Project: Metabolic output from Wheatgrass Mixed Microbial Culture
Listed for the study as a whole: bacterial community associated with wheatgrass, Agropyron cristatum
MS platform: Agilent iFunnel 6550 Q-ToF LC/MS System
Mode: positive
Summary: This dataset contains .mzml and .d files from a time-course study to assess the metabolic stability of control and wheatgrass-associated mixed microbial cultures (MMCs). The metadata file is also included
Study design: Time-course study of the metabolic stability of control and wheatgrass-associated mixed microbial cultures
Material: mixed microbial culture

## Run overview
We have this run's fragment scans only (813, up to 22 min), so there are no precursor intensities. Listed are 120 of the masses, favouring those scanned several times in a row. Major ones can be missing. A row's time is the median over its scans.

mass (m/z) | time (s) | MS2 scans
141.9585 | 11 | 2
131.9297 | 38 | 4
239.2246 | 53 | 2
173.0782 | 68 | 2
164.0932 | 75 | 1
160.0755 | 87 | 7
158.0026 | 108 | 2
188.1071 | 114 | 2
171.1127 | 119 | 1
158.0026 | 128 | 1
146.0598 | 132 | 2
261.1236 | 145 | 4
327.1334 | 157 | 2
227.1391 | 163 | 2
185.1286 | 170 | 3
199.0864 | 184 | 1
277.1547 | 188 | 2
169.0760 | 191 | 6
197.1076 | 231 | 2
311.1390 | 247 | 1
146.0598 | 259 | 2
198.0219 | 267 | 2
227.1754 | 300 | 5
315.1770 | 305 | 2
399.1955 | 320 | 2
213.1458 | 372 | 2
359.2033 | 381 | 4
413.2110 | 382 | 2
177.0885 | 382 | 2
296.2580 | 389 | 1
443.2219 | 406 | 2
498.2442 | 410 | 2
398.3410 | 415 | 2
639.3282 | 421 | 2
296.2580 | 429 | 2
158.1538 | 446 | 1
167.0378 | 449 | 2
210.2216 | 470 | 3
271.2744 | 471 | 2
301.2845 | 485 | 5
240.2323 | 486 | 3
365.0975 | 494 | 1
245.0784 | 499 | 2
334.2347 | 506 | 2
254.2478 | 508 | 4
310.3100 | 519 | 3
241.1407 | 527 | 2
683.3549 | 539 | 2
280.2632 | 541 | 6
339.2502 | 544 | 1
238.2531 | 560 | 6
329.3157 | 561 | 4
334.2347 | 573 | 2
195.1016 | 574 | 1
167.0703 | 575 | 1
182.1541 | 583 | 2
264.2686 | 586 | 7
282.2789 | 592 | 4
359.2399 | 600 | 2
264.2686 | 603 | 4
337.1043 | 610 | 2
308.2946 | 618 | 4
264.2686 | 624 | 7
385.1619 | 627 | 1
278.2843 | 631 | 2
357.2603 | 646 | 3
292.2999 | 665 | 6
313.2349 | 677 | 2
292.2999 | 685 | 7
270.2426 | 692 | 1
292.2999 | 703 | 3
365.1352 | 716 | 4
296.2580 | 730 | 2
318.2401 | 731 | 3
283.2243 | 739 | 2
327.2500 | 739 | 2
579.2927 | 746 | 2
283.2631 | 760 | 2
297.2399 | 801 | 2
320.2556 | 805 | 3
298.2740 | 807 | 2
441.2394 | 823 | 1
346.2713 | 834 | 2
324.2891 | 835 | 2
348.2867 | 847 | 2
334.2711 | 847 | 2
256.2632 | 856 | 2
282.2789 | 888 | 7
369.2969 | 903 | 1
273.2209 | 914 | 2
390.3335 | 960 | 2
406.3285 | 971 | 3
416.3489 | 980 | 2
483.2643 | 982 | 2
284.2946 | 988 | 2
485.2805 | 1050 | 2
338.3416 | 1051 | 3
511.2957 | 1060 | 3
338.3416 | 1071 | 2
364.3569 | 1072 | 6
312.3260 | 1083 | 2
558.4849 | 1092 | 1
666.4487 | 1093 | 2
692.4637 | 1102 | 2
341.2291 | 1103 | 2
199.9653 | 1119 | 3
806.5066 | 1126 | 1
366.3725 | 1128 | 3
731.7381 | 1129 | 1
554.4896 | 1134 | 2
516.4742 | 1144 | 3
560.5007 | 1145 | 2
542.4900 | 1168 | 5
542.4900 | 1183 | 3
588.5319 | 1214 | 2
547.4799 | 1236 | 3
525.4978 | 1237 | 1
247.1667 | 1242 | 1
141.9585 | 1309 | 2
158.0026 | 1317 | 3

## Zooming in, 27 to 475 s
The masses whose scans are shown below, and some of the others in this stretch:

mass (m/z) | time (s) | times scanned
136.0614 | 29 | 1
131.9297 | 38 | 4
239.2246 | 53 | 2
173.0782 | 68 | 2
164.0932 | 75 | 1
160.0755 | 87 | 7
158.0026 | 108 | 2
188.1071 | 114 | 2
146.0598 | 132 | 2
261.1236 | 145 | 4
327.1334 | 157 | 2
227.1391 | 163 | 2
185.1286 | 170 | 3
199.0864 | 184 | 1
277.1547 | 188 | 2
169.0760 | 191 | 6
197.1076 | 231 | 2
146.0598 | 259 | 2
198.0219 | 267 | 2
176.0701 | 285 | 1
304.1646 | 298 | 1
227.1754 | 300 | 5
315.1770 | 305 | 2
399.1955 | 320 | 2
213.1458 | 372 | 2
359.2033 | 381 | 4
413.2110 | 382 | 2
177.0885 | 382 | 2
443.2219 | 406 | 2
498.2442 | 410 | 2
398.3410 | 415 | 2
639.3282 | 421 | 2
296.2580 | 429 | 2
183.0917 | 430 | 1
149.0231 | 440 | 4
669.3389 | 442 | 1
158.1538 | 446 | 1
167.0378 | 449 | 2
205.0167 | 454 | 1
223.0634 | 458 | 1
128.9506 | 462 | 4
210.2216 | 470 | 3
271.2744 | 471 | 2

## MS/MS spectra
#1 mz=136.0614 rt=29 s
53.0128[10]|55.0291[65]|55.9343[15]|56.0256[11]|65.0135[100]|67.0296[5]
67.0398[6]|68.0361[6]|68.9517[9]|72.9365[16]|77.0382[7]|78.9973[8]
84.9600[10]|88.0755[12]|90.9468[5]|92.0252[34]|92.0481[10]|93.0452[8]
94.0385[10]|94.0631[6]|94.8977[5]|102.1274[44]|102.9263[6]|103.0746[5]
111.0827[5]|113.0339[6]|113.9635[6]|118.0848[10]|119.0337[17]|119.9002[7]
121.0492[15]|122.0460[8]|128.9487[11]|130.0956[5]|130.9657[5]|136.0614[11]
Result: The ion is C5H6N5+.

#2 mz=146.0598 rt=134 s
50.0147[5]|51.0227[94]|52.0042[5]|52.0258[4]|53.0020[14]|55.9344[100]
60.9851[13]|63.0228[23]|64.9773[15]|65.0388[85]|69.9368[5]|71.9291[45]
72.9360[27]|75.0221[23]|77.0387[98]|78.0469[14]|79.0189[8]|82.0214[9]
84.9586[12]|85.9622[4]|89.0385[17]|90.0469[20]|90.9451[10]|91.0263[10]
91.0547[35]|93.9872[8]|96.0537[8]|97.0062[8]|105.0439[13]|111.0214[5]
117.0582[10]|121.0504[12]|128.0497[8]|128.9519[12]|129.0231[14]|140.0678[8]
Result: The ion is C9H8NO+.
Fragment ions:
51.0227 = C4H3+ (loss of C5H5NO)
53.0020 = C3HO+ (loss of C6H7N)
63.0228 = C5H3+ (loss of C4H5NO)
65.0388 = C5H5+ (loss of C4H3NO)
77.0387 = C6H5+ (loss of C3H3NO)
78.0469 = C6H6+•
89.0385 = C7H5+ (loss of C2H3NO)
90.0469 = C7H6+•
91.0547 = C7H7+ (loss of C2HNO)
128.0497 = C9H6N+ (loss of H2O)

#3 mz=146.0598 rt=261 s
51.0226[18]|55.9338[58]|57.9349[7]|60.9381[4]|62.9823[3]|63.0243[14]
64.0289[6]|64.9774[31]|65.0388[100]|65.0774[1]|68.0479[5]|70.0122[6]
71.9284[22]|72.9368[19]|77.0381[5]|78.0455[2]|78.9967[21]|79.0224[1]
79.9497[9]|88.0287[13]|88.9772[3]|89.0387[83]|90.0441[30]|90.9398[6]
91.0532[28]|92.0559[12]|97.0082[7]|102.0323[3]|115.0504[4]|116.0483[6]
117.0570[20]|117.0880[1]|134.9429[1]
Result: The ion is C9H8NO+. A better scan would help confirm this.
Fragment ions:
51.0226 = C4H3+ (loss of C5H5NO)
65.0388 = C5H5+ (loss of C4H3NO)
77.0381 = C6H5+ (loss of C3H3NO)
89.0387 = C7H5+ (loss of C2H3NO)
91.0532 = C7H7+ (loss of C2HNO)
117.0570 = C8H7N+•

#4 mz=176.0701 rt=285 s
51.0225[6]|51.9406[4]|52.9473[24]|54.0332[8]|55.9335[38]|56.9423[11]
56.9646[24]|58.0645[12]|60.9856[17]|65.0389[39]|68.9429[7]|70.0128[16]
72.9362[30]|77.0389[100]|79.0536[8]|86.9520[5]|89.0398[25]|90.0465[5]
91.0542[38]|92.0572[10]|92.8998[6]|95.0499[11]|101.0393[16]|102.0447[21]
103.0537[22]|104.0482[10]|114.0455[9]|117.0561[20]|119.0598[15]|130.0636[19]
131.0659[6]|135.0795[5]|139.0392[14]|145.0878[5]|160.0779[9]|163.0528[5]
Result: The ion is C10H10NO2+.

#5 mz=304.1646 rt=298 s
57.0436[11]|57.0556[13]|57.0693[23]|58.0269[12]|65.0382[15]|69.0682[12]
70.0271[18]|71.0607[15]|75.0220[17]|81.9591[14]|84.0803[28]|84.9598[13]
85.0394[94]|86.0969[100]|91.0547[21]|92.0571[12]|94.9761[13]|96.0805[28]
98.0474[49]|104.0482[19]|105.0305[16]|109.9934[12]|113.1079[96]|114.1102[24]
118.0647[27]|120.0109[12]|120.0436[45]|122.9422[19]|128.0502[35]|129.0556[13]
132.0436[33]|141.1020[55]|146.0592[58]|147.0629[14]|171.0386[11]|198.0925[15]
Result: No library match. Candidate ion formulas, none certain: C16H22N3O3+ 0.15. By mass alone: 141.1020 C7H13N2O+, 118.0647 C8H8N+, 113.1079 C6H13N2+, 96.0805 C6H10N+, 91.0547 C7H7+, 86.0969 C5H12N+, 85.0394 C3H5N2O+, 84.0803 C5H10N+, 71.0607 C3H7N2+, 65.0382 C5H5+, 57.0693 C4H9+.

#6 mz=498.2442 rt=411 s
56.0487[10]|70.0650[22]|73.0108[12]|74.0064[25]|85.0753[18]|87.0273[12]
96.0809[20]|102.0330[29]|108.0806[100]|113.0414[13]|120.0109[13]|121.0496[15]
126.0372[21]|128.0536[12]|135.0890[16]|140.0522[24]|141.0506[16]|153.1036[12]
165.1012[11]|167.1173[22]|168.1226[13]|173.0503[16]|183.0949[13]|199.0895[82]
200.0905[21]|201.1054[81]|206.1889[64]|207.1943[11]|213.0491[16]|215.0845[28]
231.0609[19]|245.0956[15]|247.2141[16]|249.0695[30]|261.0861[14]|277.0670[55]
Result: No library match. No confident formula. By mass alone: 108.0806 C7H10N+, 102.0330 C7H4N+, 96.0809 C6H10N+, 85.0753 C4H9N2+, 70.0650 C4H8N+, 56.0487 C3H6N+.

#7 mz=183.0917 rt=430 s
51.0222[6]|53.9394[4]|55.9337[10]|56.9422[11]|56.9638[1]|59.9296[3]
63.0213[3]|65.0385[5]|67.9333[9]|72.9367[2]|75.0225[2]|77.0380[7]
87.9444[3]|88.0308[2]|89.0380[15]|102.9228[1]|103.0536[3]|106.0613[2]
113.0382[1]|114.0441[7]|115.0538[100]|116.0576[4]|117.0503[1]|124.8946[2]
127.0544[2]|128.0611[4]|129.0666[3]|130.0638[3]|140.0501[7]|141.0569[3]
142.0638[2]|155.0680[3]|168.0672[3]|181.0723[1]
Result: [M+H]+ of C12H10N2: Harman, Cc1nccc2c1[nH]c1ccccc12. A better scan would help confirm this.
Fragment ions:
51.0222 = C4H3+ (loss of C8H8N2)
65.0385 = C5H5+ (loss of C7H6N2)
77.0380 = C6H5+ phenyl
89.0380 = C7H5+ (loss of C5H6N2)
115.0538 = C9H7+ (loss of C3H4N2)
140.0501 = C10H6N+ (loss of C2H5N)
Candidates for C12H10N2 [M+H]+, with the chance of each:
Harman, Cc1nccc2c1[nH]c1ccccc12 93%
none of these 7%

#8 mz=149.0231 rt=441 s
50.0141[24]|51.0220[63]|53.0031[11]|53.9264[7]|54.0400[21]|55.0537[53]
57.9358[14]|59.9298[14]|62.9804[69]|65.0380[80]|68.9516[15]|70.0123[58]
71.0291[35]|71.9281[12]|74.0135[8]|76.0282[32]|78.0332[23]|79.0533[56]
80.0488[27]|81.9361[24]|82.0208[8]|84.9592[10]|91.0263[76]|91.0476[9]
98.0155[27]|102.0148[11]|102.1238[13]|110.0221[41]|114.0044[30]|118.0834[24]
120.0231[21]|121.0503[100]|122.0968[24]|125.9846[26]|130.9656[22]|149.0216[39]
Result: Ion formula probably C8H5O3+. Some main peaks are unassigned, so the spectrum may be mixed.

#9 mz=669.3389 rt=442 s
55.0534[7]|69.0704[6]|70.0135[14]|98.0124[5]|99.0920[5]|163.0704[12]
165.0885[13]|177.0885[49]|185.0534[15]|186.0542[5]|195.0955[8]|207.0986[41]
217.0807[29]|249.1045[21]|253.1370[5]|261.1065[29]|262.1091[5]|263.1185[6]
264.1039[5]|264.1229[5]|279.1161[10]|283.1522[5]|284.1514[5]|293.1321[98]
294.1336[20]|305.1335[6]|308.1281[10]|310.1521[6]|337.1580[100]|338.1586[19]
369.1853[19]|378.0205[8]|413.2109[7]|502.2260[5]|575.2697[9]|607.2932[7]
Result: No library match. No confident formula. By mass alone: 99.0920 C5H11N2+, 69.0704 C5H9+, 55.0534 C4H7+.

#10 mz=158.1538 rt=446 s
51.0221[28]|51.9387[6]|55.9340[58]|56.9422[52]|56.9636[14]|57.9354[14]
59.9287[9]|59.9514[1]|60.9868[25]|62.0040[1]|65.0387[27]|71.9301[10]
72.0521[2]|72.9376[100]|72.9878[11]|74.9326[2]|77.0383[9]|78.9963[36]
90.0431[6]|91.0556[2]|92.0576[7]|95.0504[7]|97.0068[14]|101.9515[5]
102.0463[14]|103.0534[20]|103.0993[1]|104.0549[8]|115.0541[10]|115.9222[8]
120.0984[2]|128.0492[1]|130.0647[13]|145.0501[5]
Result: Ion formula probably C9H20NO+. A better scan would help confirm this. Some main peaks are unassigned, so the spectrum may be mixed.

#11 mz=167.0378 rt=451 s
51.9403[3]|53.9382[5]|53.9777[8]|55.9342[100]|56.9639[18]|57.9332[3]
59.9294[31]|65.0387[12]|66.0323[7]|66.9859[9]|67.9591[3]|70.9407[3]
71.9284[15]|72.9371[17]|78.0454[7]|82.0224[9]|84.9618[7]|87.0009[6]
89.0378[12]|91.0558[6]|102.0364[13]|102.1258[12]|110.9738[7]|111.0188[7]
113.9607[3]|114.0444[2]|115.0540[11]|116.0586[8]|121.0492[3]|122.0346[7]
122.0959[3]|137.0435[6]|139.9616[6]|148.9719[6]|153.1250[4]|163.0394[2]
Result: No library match. No confident formula. By mass alone: 89.0378 C7H5+, 65.0387 C5H5+.

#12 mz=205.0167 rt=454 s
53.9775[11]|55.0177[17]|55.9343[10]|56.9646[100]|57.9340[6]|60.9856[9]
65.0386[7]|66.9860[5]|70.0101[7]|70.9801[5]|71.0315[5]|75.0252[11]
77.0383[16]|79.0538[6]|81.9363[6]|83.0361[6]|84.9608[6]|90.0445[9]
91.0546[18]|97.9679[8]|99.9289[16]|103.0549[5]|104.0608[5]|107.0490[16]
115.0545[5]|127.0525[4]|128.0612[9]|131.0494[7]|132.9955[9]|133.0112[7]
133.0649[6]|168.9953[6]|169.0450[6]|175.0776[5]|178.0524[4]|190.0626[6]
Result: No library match. No confident formula. By mass alone: 107.0490 C7H7O+, 79.0538 C6H7+, 77.0383 C6H5+, 65.0386 C5H5+, 55.0177 C3H3O+.

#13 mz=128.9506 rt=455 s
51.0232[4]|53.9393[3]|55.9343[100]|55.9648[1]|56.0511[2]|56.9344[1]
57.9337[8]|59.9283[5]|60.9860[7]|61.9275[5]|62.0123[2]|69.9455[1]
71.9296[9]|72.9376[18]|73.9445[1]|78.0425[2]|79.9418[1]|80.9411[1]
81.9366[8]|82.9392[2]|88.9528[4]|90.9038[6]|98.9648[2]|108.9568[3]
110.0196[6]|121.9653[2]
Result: Likely inorganic or metal-containing ion.

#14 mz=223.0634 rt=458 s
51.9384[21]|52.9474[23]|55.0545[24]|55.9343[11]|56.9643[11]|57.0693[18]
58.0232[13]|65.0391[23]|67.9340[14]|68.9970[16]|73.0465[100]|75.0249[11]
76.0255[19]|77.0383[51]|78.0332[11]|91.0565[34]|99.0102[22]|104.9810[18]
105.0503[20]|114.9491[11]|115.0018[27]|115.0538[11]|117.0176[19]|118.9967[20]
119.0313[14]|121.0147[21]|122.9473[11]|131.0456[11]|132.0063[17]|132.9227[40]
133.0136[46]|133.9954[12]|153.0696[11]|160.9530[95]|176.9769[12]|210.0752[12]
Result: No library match. No confident formula. By mass alone: 115.0538 C9H7+, 78.0332 C5H4N+, 77.0383 C6H5+, 65.0391 C5H5+, 57.0693 C4H9+, 55.0545 C4H7+.

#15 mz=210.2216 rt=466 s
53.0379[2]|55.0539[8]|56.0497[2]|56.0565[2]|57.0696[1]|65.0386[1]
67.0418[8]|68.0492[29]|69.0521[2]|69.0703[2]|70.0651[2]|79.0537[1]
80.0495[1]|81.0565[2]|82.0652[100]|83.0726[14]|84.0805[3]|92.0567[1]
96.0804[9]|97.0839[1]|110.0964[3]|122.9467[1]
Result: Ion C14H28N+, likely [M+H]+ of C14H27N; structure open.
Fragment ions:
55.0539 = C4H7+ (loss of C10H21N)
68.0492 = C4H6N+ (loss of C10H22)
82.0652 = C5H8N+ (loss of C9H20)
96.0804 = C6H10N+ (loss of C8H18)
Candidates for C14H27N [M+H]+, with the chance of each:
5-decyl-2,3-dihydro-1H-pyrrole, CCCCCCCCCCC1=CCCN1 19%
CCCCCCCCCC1CCN=C1C (in silico) 15%
none of these 66%

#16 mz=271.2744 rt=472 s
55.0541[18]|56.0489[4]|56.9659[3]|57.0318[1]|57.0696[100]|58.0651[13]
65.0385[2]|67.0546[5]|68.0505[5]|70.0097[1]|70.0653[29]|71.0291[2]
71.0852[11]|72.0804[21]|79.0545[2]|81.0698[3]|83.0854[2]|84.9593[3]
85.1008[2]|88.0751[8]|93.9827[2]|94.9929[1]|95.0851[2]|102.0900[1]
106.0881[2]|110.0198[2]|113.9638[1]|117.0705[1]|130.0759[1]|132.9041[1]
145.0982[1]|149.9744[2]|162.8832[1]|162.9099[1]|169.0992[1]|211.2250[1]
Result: Ion C16H35N2O+, likely [M+H]+ of C16H34N2O; structure open.
Fragment ions:
55.0541 = C4H7+
56.0489 = C3H6N+
57.0696 = C4H9+
58.0651 = C3H8N+
67.0546 = C5H7+
70.0653 = C4H8N+
71.0852 = C5H11+
72.0804 = C4H10N+ (loss of C12H25NO)
88.0751 = C4H10NO+ (loss of C12H25N)

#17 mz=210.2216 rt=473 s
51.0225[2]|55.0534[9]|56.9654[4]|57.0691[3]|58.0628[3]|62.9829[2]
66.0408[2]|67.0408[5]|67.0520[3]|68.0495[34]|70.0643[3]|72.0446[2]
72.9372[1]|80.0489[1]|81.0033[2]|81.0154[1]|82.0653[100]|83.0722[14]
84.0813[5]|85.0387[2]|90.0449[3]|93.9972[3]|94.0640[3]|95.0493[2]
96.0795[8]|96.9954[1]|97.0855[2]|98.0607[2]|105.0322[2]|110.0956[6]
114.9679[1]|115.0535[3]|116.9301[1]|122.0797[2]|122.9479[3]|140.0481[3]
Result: Ion C14H28N+, likely [M+H]+ of C14H27N; structure open.
Fragment ions:
55.0534 = C4H7+ (loss of C10H21N)
68.0495 = C4H6N+ (loss of C10H22)
82.0653 = C5H8N+ (loss of C9H20)
84.0813 = C5H10N+ (loss of C9H18)
110.0956 = C7H12N+ (loss of C7H16)
Candidates for C14H27N [M+H]+, with the chance of each:
5-decyl-2,3-dihydro-1H-pyrrole, CCCCCCCCCCC1=CCCN1 19%
CCCCCCCCCC1CCN=C1C (in silico) 15%
none of these 66%

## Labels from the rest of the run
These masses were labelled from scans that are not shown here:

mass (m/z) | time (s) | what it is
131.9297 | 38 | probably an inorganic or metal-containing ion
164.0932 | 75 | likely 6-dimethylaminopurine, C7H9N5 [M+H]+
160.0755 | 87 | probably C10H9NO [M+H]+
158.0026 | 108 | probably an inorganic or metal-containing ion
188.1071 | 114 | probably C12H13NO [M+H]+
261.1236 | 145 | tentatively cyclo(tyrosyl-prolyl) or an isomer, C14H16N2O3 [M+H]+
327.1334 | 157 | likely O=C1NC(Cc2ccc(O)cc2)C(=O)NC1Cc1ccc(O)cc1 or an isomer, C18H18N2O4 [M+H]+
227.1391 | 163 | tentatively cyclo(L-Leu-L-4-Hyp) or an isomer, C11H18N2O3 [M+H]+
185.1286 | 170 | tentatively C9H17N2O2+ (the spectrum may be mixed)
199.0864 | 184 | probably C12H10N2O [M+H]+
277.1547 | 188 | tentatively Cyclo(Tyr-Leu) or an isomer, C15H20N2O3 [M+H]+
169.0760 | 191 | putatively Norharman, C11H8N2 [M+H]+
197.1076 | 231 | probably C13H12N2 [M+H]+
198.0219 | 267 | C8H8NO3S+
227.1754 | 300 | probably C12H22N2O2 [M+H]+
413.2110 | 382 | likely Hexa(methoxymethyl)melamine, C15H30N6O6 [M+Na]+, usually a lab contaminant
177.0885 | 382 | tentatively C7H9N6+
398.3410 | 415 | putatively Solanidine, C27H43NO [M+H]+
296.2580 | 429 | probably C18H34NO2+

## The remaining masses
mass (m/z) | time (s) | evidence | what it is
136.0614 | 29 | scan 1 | probably C5H6N5+
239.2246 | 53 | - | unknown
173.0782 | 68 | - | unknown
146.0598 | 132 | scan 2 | C9H8NO+
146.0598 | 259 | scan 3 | probably C9H8NO+
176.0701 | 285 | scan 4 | probably C10H10NO2+
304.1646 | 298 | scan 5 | unknown
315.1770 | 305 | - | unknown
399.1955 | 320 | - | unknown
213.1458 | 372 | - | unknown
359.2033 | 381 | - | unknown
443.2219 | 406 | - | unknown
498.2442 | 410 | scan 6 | unknown
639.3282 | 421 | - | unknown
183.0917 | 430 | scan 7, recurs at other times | likely Harman, C12H10N2 [M+H]+ (perhaps background, or a peak's tail)
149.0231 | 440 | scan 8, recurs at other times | tentatively C8H5O3+ (the spectrum may be mixed) (perhaps background, or a peak's tail)
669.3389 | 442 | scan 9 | unknown
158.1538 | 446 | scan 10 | tentatively C9H20NO+ (the spectrum may be mixed)
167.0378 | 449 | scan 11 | unknown
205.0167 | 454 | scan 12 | unknown
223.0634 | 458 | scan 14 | unknown
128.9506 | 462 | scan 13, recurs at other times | probably an inorganic or metal-containing ion (perhaps background, or a peak's tail)
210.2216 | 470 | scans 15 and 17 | probably C14H27N [M+H]+
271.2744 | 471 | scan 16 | probably C16H34N2O [M+H]+